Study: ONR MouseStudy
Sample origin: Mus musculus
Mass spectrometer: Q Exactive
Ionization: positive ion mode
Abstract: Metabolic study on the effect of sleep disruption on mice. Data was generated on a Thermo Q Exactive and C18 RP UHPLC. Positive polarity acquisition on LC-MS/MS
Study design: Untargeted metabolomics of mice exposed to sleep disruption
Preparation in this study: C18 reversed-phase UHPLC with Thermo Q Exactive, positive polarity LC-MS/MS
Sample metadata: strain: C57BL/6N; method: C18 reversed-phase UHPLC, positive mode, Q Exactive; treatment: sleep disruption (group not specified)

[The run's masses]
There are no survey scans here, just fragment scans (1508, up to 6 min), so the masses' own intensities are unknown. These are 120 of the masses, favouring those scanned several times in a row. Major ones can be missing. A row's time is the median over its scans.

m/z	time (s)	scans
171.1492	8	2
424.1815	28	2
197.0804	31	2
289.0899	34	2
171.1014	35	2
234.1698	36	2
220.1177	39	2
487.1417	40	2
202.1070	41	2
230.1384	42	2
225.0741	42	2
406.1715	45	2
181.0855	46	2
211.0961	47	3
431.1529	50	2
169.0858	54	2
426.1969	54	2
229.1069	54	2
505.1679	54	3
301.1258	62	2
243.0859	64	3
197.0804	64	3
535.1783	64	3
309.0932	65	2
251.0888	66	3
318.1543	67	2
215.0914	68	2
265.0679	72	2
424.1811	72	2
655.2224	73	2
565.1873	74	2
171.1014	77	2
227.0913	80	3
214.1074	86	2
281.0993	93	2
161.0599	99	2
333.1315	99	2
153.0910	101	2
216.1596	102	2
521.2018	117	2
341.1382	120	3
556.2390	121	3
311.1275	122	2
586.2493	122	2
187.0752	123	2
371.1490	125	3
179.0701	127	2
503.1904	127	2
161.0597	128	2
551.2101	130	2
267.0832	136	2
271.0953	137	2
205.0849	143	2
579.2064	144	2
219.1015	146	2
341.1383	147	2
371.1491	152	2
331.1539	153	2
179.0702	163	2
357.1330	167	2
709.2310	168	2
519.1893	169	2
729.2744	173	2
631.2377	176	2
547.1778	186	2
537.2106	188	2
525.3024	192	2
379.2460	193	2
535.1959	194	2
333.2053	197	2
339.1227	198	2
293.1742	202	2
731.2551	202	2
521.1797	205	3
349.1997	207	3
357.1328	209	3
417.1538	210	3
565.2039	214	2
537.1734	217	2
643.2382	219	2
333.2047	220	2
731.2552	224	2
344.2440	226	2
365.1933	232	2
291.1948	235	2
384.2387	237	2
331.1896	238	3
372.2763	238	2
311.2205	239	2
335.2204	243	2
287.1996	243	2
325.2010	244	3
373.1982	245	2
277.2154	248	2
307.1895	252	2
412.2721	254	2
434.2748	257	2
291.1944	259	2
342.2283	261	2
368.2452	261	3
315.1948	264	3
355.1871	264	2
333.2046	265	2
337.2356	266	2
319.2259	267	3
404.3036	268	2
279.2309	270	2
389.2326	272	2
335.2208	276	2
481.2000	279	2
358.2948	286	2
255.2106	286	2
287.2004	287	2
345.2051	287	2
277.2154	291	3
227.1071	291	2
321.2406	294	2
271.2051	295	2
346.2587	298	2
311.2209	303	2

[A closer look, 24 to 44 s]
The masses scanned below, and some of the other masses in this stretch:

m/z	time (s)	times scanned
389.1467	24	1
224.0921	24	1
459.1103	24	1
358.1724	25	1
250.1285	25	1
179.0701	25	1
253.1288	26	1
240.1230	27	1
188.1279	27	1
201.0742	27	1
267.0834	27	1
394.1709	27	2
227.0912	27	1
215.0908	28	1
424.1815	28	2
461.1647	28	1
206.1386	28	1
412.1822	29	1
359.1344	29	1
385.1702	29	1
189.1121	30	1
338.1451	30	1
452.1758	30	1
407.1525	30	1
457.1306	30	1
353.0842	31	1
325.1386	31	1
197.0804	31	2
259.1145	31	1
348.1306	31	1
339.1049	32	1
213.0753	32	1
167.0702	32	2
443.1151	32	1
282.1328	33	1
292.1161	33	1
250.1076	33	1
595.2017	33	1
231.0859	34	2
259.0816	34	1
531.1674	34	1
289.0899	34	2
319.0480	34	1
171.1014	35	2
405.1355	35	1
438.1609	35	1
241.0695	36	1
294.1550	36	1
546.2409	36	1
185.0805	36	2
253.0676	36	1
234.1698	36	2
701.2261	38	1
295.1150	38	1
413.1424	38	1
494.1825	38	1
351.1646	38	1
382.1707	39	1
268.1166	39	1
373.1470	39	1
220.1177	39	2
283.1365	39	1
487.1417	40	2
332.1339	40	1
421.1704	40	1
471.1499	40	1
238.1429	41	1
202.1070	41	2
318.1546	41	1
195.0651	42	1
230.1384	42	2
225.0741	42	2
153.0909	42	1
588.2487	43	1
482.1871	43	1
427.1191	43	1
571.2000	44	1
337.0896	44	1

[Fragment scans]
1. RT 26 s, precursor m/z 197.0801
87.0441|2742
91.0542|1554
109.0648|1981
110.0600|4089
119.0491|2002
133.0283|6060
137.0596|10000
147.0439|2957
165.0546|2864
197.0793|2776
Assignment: Best ion formula, uncertain: C10H13O4+. A better scan would help confirm this. (p = 0.76).
Annotated peaks:
  87.0441: C4H7O2+
  91.0542: C7H7+
  109.0648: C7H9O+ loss of C3H4O3
  119.0491: C8H7O+ loss of C2H6O3
  133.0283: C8H5O2+
  147.0439: C9H7O2+
  165.0546: C9H9O3+ loss of CH4O
  197.0793: C10H13O4+ precursor

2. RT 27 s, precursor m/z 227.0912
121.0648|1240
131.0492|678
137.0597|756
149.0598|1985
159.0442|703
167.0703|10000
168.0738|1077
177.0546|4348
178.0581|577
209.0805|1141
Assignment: Ion formula C11H15O5+; adduct and structure open. (p = 1.00).
Annotated peaks:
  131.0492: C9H7O+
  149.0598: C9H9O2+ loss of C2H6O3
  159.0442: C10H7O2+
  167.0703: C9H11O3+ loss of C2H4O2
  177.0546: C10H9O3+
  209.0805: C11H13O4+ loss of H2O

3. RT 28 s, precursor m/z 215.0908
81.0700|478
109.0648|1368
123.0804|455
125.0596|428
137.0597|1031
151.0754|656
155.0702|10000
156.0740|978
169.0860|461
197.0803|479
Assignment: Ion formula C10H15O5+; adduct and structure open. (p = 1.00).
Annotated peaks:
  81.0700: C6H9+
  109.0648: C7H9O+
  123.0804: C8H11O+ loss of C2H4O4
  125.0596: C7H9O2+ loss of C3H6O3
  151.0754: C9H11O2+ loss of CH2O2 + H2O
  155.0702: C8H11O3+ loss of C2H4O2
  169.0860: C9H13O3+ loss of CH2O2
  197.0803: C10H13O4+ loss of H2O

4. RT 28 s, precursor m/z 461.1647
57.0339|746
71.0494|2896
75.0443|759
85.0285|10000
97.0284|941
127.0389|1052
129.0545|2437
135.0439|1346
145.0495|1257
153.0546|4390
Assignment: Level 3: related to the [M+H]+ ion of Verbasoside, CC1OC(OC2C(O)C(CO)OC(OCCc3ccc(O)c(O)c3)C2O)C(O)C(O)C1O, with -H2 (-2.0157 Da). Ion C20H29O12+, neutral C20H28O12. Treat the relationship as a lead only.
Annotated peaks:
  57.0339: C3H5O+
  71.0494: C4H7O+
  75.0443: C3H7O2+
  85.0285: C4H5O2+
  97.0284: C5H5O2+
  127.0389: C6H7O3+
  129.0545: C6H9O3+
  135.0439: C8H7O2+
  153.0546: C8H9O3+

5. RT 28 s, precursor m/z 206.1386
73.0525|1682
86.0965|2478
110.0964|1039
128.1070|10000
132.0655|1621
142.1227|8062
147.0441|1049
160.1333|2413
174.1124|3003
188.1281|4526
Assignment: C9H20NO4+; most likely C9H19NO4 as [M+H]+. No structure assigned. (p = 0.95).
Ranked candidates for C9H19NO4 [M+H]+:
  CC(C)CC(NC(C)C(O)O)C(=O)O (0.24)
  none of these (0.76)
Annotated peaks:
  86.0965: C5H12N+
  110.0964: C7H12N+
  128.1070: C7H14NO+ loss of C2H6O3
  132.0655: C5H10NO3+ loss of C4H10O
  142.1227: C8H16NO+ loss of CH2O2 + H2O
  160.1333: C8H18NO2+ loss of CH2O2
  174.1124: C8H16NO3+ loss of CH4O
  188.1281: C9H18NO3+ loss of H2O

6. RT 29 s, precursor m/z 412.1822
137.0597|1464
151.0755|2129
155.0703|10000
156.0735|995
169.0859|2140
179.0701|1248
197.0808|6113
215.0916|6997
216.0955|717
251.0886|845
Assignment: C16H30NO11+; most likely C16H26O11 as [M+NH4]+. No structure assigned. (p = 0.97).
Annotated peaks:
  151.0755: C9H11O2+
  155.0703: C8H11O3+
  169.0859: C9H13O3+
  179.0701: C10H11O3+
  197.0808: C10H13O4+
  215.0916: C10H15O5+

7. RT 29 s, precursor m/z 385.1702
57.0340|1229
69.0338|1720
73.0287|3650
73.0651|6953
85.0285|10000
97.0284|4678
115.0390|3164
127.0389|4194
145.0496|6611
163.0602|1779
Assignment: C15H29O11+; most likely C15H28O11 as [M+H]+. No structure assigned. (p = 0.98).
Annotated peaks:
  57.0340: C3H5O+
  69.0338: C4H5O+
  73.0287: C3H5O2+
  73.0651: C4H9O+
  85.0285: C4H5O2+
  97.0284: C5H5O2+
  115.0390: C5H7O3+
  127.0389: C6H7O3+
  145.0496: C6H9O4+
  163.0602: C6H11O5+

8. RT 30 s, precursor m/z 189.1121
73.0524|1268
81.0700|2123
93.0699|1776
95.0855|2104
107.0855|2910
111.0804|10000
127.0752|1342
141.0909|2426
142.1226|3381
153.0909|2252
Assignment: Neutral losses: 2 H2O to 153.0909. Fragments with one fitting formula: 95.0855 C7H11+, 81.0700 C6H9+.

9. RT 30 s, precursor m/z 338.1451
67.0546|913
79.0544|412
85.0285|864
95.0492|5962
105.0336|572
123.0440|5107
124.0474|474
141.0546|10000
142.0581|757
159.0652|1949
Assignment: C13H24NO9+; most likely C13H20O9 as [M+NH4]+. No structure assigned. (p = 0.99).
Annotated peaks:
  67.0546: C5H7+
  79.0544: C6H7+
  85.0285: C4H5O2+
  95.0492: C6H7O+
  105.0336: C7H5O+
  123.0440: C7H7O2+
  141.0546: C7H9O3+
  159.0652: C7H11O4+

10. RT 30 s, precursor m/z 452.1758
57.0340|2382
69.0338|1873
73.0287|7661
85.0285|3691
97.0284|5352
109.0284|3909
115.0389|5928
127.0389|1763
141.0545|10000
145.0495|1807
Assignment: C18H30NO12+; most likely C18H26O12 as [M+NH4]+. No structure assigned. (p = 0.99). Likely class: Organooxygen compounds.
Annotated peaks:
  57.0340: C3H5O+
  69.0338: C4H5O+
  73.0287: C3H5O2+
  85.0285: C4H5O2+
  97.0284: C5H5O2+
  109.0284: C6H5O2+
  115.0389: C5H7O3+
  127.0389: C6H7O3+
  141.0545: C7H9O3+
  145.0495: C6H9O4+

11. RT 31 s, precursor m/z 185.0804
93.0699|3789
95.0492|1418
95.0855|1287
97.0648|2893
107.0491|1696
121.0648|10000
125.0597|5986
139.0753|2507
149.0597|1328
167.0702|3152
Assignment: Ion formula C9H13O4+; adduct and structure open. (p = 0.98).
Annotated peaks:
  93.0699: C7H9+ loss of C2H4O4
  95.0492: C6H7O+ loss of C3H6O3
  95.0855: C7H11+ loss of C2H2O4
  97.0648: C6H9O+ loss of C3H4O3
  107.0491: C7H7O+ loss of C2H6O3
  125.0597: C7H9O2+ loss of C2H4O2
  139.0753: C8H11O2+ loss of CH2O2
  149.0597: C9H9O2+ loss of 2 H2O
  167.0702: C9H11O3+ loss of H2O

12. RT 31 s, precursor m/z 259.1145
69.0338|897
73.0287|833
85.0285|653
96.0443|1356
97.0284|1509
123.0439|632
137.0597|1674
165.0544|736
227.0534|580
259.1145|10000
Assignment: Fragments with one fitting formula: 73.0287 C3H5O2+, 69.0338 C4H5O+.

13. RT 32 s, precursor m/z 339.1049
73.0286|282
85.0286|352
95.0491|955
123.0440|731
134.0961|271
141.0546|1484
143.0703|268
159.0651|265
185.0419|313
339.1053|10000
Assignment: Fragments with one fitting formula: 134.0961 C9H12N+, 85.0286 C4H5O2+, 73.0286 C3H5O2+. Candidate ion formulas, none certain: C14H20NaO8+, score 0.26.

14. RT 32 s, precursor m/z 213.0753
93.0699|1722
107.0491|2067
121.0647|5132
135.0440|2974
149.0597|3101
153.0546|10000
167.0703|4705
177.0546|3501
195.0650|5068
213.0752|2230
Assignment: Ion formula C10H13O5+; adduct and structure open. (p = 1.00).
Annotated peaks:
  93.0699: C7H9+
  107.0491: C7H7O+
  135.0440: C8H7O2+ loss of C2H6O3
  149.0597: C9H9O2+ loss of CH2O2 + H2O
  153.0546: C8H9O3+ loss of C2H4O2
  167.0703: C9H11O3+ loss of CH2O2
  177.0546: C10H9O3+ loss of 2 H2O
  195.0650: C10H11O4+ loss of H2O
  213.0752: C10H13O5+ precursor

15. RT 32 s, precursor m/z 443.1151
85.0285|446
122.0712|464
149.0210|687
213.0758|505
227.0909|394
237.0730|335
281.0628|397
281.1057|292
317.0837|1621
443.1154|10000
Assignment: Likely Cc1occc(=O)c1OC1OC(COC2OCC(O)(CO)C2O)C(O)C(O)C1O or a close isomer (C17H24O12, [M+Na]+). (p = 0.82).
Ranked candidates for C17H24O12 [M+Na]+:
  Cc1occc(=O)c1OC1OC(COC2OCC(O)(CO)C2O)C(O)C(O)C1O (0.29)
  Cc1occc(=O)c1OC1OC(COC2OCC(O)C(O)C2O)C(O)C(O)C1O (0.12)
  Cc1oc(=O)ccc1OC1OC(COC2OCC(O)(CO)C2O)C(O)C(O)C1O (0.05)
  Cc1c(OC2OC(CO)C(O)C(O)C2OC2OCC(O)(CO)C2O)occc1=O (0.03)
  none of these (0.51)
Annotated peaks:
  85.0285: C4H5O2+
  149.0210: C6H6NaO3+
  213.0758: C10H13O5+
  227.0909: C11H15O5+
  237.0730: C10H14NaO5+
  281.0628: C11H14NaO7+
  317.0837: C11H18NaO9+
  443.1154: C17H24NaO12+ precursor

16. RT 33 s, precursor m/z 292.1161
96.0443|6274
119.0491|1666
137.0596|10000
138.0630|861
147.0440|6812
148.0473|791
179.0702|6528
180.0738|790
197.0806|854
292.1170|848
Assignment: Best ion formula, uncertain: C15H18NO5+. (p = 0.57).
Annotated peaks:
  96.0443: C5H6NO+
  119.0491: C8H7O+
  147.0440: C9H7O2+
  179.0702: C10H11O3+
  197.0806: C10H13O4+ loss of C5H5NO
  292.1170: C15H18NO5+ precursor

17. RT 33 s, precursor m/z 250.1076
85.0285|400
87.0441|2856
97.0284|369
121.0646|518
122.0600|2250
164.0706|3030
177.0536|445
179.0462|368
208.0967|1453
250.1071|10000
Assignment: Ion formula C13H16NO4+; adduct and structure open. (p = 0.98).
Annotated peaks:
  85.0285: C4H5O2+
  87.0441: C4H7O2+
  97.0284: C5H5O2+
  122.0600: C7H8NO+
  164.0706: C9H10NO2+ loss of C4H6O2
  177.0536: C10H9O3+ loss of C3H7NO
  208.0967: C11H14NO3+ loss of C2H2O
  250.1071: C13H16NO4+ precursor

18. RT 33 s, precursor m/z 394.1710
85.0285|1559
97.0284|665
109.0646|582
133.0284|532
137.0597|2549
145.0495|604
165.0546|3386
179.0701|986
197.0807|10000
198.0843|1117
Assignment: C16H28NO10+; most likely C16H24O10 as [M+NH4]+. No structure assigned. (p = 0.98).
Ranked candidates for C16H24O10 [M+NH4]+:
  Guaiacylglycerol 2-glucoside, COc1cc(C(O)C(CO)OC2OC(CO)C(O)C(O)C2O)ccc1O (0.06)
  COc1cc(C(O)C(O)CO)ccc1OC1OC(CO)C(O)C(O)C1O (0.06)
  none of these (0.88)
Annotated peaks:
  85.0285: C4H5O2+
  97.0284: C5H5O2+
  109.0646: C7H9O+
  133.0284: C8H5O2+
  145.0495: C6H9O4+
  165.0546: C9H9O3+
  179.0701: C10H11O3+
  197.0807: C10H13O4+

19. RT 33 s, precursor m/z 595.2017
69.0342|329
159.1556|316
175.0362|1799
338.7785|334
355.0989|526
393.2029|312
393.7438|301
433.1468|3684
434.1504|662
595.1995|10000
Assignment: Best ion formula, uncertain: C26H36NaO14+. A better scan would help confirm this. (p = 0.74).
Annotated peaks:
  69.0342: C4H5O+
  175.0362: C8H8NaO3+
  355.0989: C14H20NaO9+
  393.2029: C23H30NaO4+
  433.1468: C20H26NaO9+
  595.1995: C26H36NaO14+ precursor

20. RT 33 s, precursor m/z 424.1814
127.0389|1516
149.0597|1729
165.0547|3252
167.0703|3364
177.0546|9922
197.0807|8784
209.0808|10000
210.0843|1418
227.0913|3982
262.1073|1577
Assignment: C17H30NO11+; most likely C17H26O11 as [M+NH4]+. No structure assigned. (p = 0.96).
Ranked candidates for C17H26O11 [M+NH4]+:
  COc1cc(C(O)C(O)CO)cc(OC)c1OC1OC(CO)C(O)C(O)C1O (0.10)
  none of these (0.90)
Annotated peaks:
  127.0389: C6H7O3+
  149.0597: C9H9O2+
  165.0547: C9H9O3+
  167.0703: C9H11O3+
  177.0546: C10H9O3+
  197.0807: C10H13O4+
  209.0808: C11H13O4+
  227.0913: C11H15O5+
  262.1073: C14H16NO4+

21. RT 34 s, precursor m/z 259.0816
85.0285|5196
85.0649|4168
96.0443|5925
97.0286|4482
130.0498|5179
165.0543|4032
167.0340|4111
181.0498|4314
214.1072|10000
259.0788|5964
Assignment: Neutral losses: C6H10O5 to 97.0286. Fragments with one fitting formula: 130.0498 C5H8NO3+, 97.0286 C5H5O2+, 85.0285 C4H5O2+.

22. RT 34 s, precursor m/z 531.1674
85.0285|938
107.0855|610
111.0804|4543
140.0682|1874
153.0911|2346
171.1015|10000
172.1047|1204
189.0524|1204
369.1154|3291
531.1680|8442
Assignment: C21H32NaO14+; most likely C21H32O14 as [M+Na]+. No structure assigned. (p = 0.95).
Annotated peaks:
  85.0285: C4H5O2+
  107.0855: C8H11+
  111.0804: C7H11O+
  153.0911: C9H13O2+
  171.1015: C9H15O3+
  189.0524: C9H10NaO3+
  369.1154: C15H22NaO9+
  531.1680: C21H32NaO14+ precursor

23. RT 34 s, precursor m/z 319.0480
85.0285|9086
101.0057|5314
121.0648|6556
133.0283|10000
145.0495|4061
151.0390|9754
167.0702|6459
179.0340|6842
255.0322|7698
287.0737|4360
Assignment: Neutral losses: CH2O2 + H2O to 255.0322. Fragments with one fitting formula: 85.0285 C4H5O2+.

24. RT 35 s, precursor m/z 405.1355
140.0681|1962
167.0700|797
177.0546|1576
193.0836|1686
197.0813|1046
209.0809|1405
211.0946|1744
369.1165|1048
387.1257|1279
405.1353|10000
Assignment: Neutral losses: H2O to 387.1257, 2 H2O to 369.1165.

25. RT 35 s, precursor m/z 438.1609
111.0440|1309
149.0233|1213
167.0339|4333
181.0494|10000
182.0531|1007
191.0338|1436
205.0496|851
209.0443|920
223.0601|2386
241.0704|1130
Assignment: Appears at about the same time as scan 15, and together they fit one molecule, C17H24O12, as [M+Na]+ there and [M+NH4]+ here. The ion is then C17H28NO12+.
Annotated peaks:
  111.0440: C6H7O2+
  181.0494: C9H9O4+
  191.0338: C10H7O4+
  209.0443: C10H9O5+
  223.0601: C11H11O5+
  241.0704: C11H13O6+

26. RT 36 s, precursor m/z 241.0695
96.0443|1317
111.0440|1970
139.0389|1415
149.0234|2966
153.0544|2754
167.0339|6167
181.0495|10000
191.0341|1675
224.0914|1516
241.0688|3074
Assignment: C11H13O6+; most likely C11H12O6 as [M+H]+. No structure assigned. (p = 0.87).
Annotated peaks:
  111.0440: C6H7O2+
  139.0389: C7H7O3+
  149.0234: C8H5O3+ loss of C3H8O3
  153.0544: C8H9O3+ loss of C3H4O3
  167.0339: C8H7O4+ loss of C3H6O2
  181.0495: C9H9O4+ loss of C2H4O2
  191.0341: C10H7O4+
  241.0688: C11H13O6+ precursor

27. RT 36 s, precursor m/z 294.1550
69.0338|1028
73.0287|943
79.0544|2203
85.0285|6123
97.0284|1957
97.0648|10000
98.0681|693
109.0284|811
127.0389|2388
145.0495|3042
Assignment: C12H24NO7+; most likely C12H20O7 as [M+NH4]+. No structure assigned. (p = 0.97).
Ranked candidates for C12H20O7 [M+NH4]+:
  O=C1CCC(OC2OC(CO)C(O)C(O)C2O)CC1 (0.07)
  OCC1OC(OC2CC=CCC2O)C(O)C(O)C1O (in silico) (0.06)
  none of these (0.87)
Annotated peaks:
  69.0338: C4H5O+
  73.0287: C3H5O2+
  79.0544: C6H7+
  85.0285: C4H5O2+
  97.0284: C5H5O2+
  97.0648: C6H9O+
  109.0284: C6H5O2+
  127.0389: C6H7O3+
  145.0495: C6H9O4+

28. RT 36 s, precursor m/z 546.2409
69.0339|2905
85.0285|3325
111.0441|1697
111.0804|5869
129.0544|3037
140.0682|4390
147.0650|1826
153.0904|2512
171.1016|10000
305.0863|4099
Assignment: Fragments with one fitting formula: 85.0285 C4H5O2+, 69.0339 C4H5O+.

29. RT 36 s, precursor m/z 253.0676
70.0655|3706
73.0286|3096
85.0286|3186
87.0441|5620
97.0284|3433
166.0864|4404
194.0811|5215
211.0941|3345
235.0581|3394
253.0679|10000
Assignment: Neutral losses: H2O to 235.0581. Fragments with one fitting formula: 87.0441 C4H7O2+, 85.0286 C4H5O2+, 73.0286 C3H5O2+.

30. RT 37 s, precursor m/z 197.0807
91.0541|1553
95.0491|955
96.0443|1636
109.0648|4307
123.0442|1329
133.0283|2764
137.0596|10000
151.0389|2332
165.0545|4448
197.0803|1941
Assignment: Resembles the [M+H]+ spectrum of 1-(2,4-dihydroxy-5-methylphenyl)-2-(4-methylphenoxy)ethanone (Cc1ccc(OCC(=O)c2cc(C)c(O)cc2O)cc1, m/z 273.1121); the precursor differs by -C6H4. Likely C10H12O4, observed as [M+H]+. The scaffold is a hypothesis.
Annotated peaks:
  91.0541: C7H7+
  95.0491: C6H7O+
  109.0648: C7H9O+ loss of C3H4O3
  123.0442: C7H7O2+ loss of C3H6O2
  151.0389: C8H7O3+ loss of C2H6O
  165.0545: C9H9O3+ loss of CH4O
  197.0803: C10H13O4+ precursor

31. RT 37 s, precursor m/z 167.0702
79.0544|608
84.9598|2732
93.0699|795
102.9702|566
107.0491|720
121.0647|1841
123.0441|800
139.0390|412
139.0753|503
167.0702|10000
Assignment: Ion formula C9H11O3+; adduct and structure open. (p = 1.00).
Annotated peaks:
  79.0544: C6H7+ loss of C3H4O3
  93.0699: C7H9+ loss of C2H2O3
  107.0491: C7H7O+ loss of C2H4O2
  123.0441: C7H7O2+ loss of C2H4O
  139.0390: C7H7O3+ loss of C2H4
  139.0753: C8H11O2+ loss of CO
  167.0702: C9H11O3+ precursor

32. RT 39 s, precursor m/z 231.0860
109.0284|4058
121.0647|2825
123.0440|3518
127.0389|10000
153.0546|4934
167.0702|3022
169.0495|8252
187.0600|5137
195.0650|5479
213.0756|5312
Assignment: Ion formula C10H15O6+; adduct and structure open. (p = 0.99).
Annotated peaks:
  109.0284: C6H5O2+
  123.0440: C7H7O2+
  127.0389: C6H7O3+
  153.0546: C8H9O3+ loss of C2H6O3
  167.0702: C9H11O3+ loss of CH2O2 + H2O
  169.0495: C8H9O4+ loss of C2H6O2
  187.0600: C8H11O5+ loss of C2H4O
  195.0650: C10H11O4+ loss of 2 H2O
  213.0756: C10H13O5+ loss of H2O

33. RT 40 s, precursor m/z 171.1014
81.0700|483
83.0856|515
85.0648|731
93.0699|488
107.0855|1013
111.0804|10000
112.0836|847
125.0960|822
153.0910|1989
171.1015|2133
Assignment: Ion formula C9H15O3+; adduct and structure open. (p = 1.00).
Annotated peaks:
  81.0700: C6H9+ loss of C3H6O3
  83.0856: C6H11+ loss of C3H4O3
  85.0648: C5H9O+ loss of C4H6O2
  93.0699: C7H9+ loss of C2H6O3
  107.0855: C8H11+ loss of CH2O2 + H2O
  111.0804: C7H11O+ loss of C2H4O2
  125.0960: C8H13O+ loss of CH2O2
  153.0910: C9H13O2+ loss of H2O
  171.1015: C9H15O3+ precursor

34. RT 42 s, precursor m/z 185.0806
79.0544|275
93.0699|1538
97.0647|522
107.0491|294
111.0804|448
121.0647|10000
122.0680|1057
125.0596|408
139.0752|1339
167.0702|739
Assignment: Ion formula C9H13O4+; adduct and structure open. (p = 1.00).
Annotated peaks:
  93.0699: C7H9+ loss of C2H4O4
  97.0647: C6H9O+ loss of C3H4O3
  111.0804: C7H11O+ loss of C2H2O3
  125.0596: C7H9O2+ loss of C2H4O2
  139.0752: C8H11O2+ loss of CH2O2
  167.0702: C9H11O3+ loss of H2O

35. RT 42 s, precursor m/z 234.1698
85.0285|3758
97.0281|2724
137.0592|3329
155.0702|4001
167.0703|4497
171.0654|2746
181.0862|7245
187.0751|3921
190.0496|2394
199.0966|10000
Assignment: Best ion formula, uncertain: C11H24NO4+. A better scan would help confirm this.

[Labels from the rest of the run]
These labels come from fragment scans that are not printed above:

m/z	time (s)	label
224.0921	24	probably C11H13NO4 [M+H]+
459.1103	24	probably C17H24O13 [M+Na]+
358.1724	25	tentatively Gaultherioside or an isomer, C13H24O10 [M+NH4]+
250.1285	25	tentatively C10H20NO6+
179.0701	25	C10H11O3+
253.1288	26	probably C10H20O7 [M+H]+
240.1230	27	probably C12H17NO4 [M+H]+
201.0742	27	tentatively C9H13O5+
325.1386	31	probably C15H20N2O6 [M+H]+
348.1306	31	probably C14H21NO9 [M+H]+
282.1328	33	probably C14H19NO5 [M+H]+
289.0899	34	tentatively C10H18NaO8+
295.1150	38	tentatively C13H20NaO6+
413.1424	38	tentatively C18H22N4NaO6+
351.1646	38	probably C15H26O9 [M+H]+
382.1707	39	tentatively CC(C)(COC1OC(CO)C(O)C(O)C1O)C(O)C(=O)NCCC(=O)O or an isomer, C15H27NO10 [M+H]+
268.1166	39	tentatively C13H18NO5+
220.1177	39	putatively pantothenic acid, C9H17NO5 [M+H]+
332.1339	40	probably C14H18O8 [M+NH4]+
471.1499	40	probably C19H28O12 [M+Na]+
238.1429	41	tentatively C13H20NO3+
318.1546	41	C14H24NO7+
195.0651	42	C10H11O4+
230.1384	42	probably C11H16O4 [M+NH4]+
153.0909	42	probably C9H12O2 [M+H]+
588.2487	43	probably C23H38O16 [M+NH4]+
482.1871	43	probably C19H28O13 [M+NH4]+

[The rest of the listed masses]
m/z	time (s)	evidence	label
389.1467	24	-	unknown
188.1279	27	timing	probably [M+H-H2O]+ of the molecule that gives 206.1386 (C9H19NO4)
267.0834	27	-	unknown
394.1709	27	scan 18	probably C16H24O10 [M+NH4]+
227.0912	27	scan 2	C11H15O5+
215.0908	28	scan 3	C10H15O5+
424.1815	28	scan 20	probably C17H26O11 [M+NH4]+
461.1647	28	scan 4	probably C20H28O12 [M+H]+
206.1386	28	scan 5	probably C9H19NO4 [M+H]+
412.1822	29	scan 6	probably C16H26O11 [M+NH4]+
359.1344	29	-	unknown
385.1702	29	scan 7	probably C15H28O11 [M+H]+
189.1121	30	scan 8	unknown
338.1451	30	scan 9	probably C13H20O9 [M+NH4]+
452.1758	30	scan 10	probably C18H26O12 [M+NH4]+
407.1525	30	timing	probably [M+Na]+ of the molecule that gives 385.1702 (C15H28O11)
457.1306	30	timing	probably [M+Na]+ of the molecule that gives 452.1758 (C18H26O12)
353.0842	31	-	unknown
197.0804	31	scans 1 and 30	probably C10H12O4 [M+H]+
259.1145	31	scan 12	unknown
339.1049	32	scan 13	unknown
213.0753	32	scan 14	C10H13O5+
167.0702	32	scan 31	C9H11O3+
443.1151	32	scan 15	likely Cc1occc(=O)c1OC1OC(COC2OCC(O)(CO)C2O)C(O)C(O)C1O or an isomer, C17H24O12 [M+Na]+
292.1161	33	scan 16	tentatively C15H18NO5+
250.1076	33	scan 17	C13H16NO4+
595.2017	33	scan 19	tentatively C26H36NaO14+
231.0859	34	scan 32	C10H15O6+
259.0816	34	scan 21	unknown
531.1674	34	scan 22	probably C21H32O14 [M+Na]+
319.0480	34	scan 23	unknown
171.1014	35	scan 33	C9H15O3+
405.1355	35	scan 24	unknown
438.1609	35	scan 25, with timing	probably [M+NH4]+ of the molecule that gives 443.1151 (C17H24O12)
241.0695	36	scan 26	probably C11H12O6 [M+H]+
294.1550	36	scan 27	probably C12H20O7 [M+NH4]+
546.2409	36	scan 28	unknown
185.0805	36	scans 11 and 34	C9H13O4+
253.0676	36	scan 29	unknown
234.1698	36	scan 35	tentatively C11H24NO4+
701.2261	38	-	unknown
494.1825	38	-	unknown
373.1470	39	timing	probably [M+Na]+ of the molecule that gives 351.1646 (C15H26O9)
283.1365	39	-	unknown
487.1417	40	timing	probably [M+Na]+ of the molecule that gives 482.1871 (C19H28O13)
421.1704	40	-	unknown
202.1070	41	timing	probably [M+H-H2O]+ of the molecule that gives 220.1177 (putatively pantothenic acid)
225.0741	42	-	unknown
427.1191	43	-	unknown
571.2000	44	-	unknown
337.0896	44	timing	probably [M+Na]+ of the molecule that gives 332.1339 (C14H18O8)

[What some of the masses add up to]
- At 28 s, 2 masses probably come from one molecule, C9H19NO4: 206.1386 [M+H]+ and 188.1279 [M+H-H2O]+.
- At 29 s, 2 masses probably come from one molecule, C15H28O11: 385.1702 [M+H]+ and 407.1525 [M+Na]+.
- At 30 s, 2 masses probably come from one molecule, C18H26O12: 452.1758 [M+NH4]+ and 457.1306 [M+Na]+.
- At 32 s, 2 masses probably come from one molecule, likely Cc1occc(=O)c1OC1OC(COC2OCC(O)(CO)C2O)C(O)C(O)C1O or an isomer (C17H24O12): 443.1151 [M+Na]+ and 438.1609 [M+NH4]+.
- At 38 s, 2 masses probably come from one molecule, C15H26O9: 351.1646 [M+H]+ and 373.1470 [M+Na]+.
- At 39 s, 2 masses probably come from one molecule, putatively pantothenic acid (C9H17NO5): 220.1177 [M+H]+ and 202.1070 [M+H-H2O]+.
- At 40 s, 2 masses probably come from one molecule, C14H18O8: 332.1339 [M+NH4]+ and 337.0896 [M+Na]+.
- At 43 s, 2 masses probably come from one molecule, C19H28O13: 482.1871 [M+NH4]+ and 487.1417 [M+Na]+.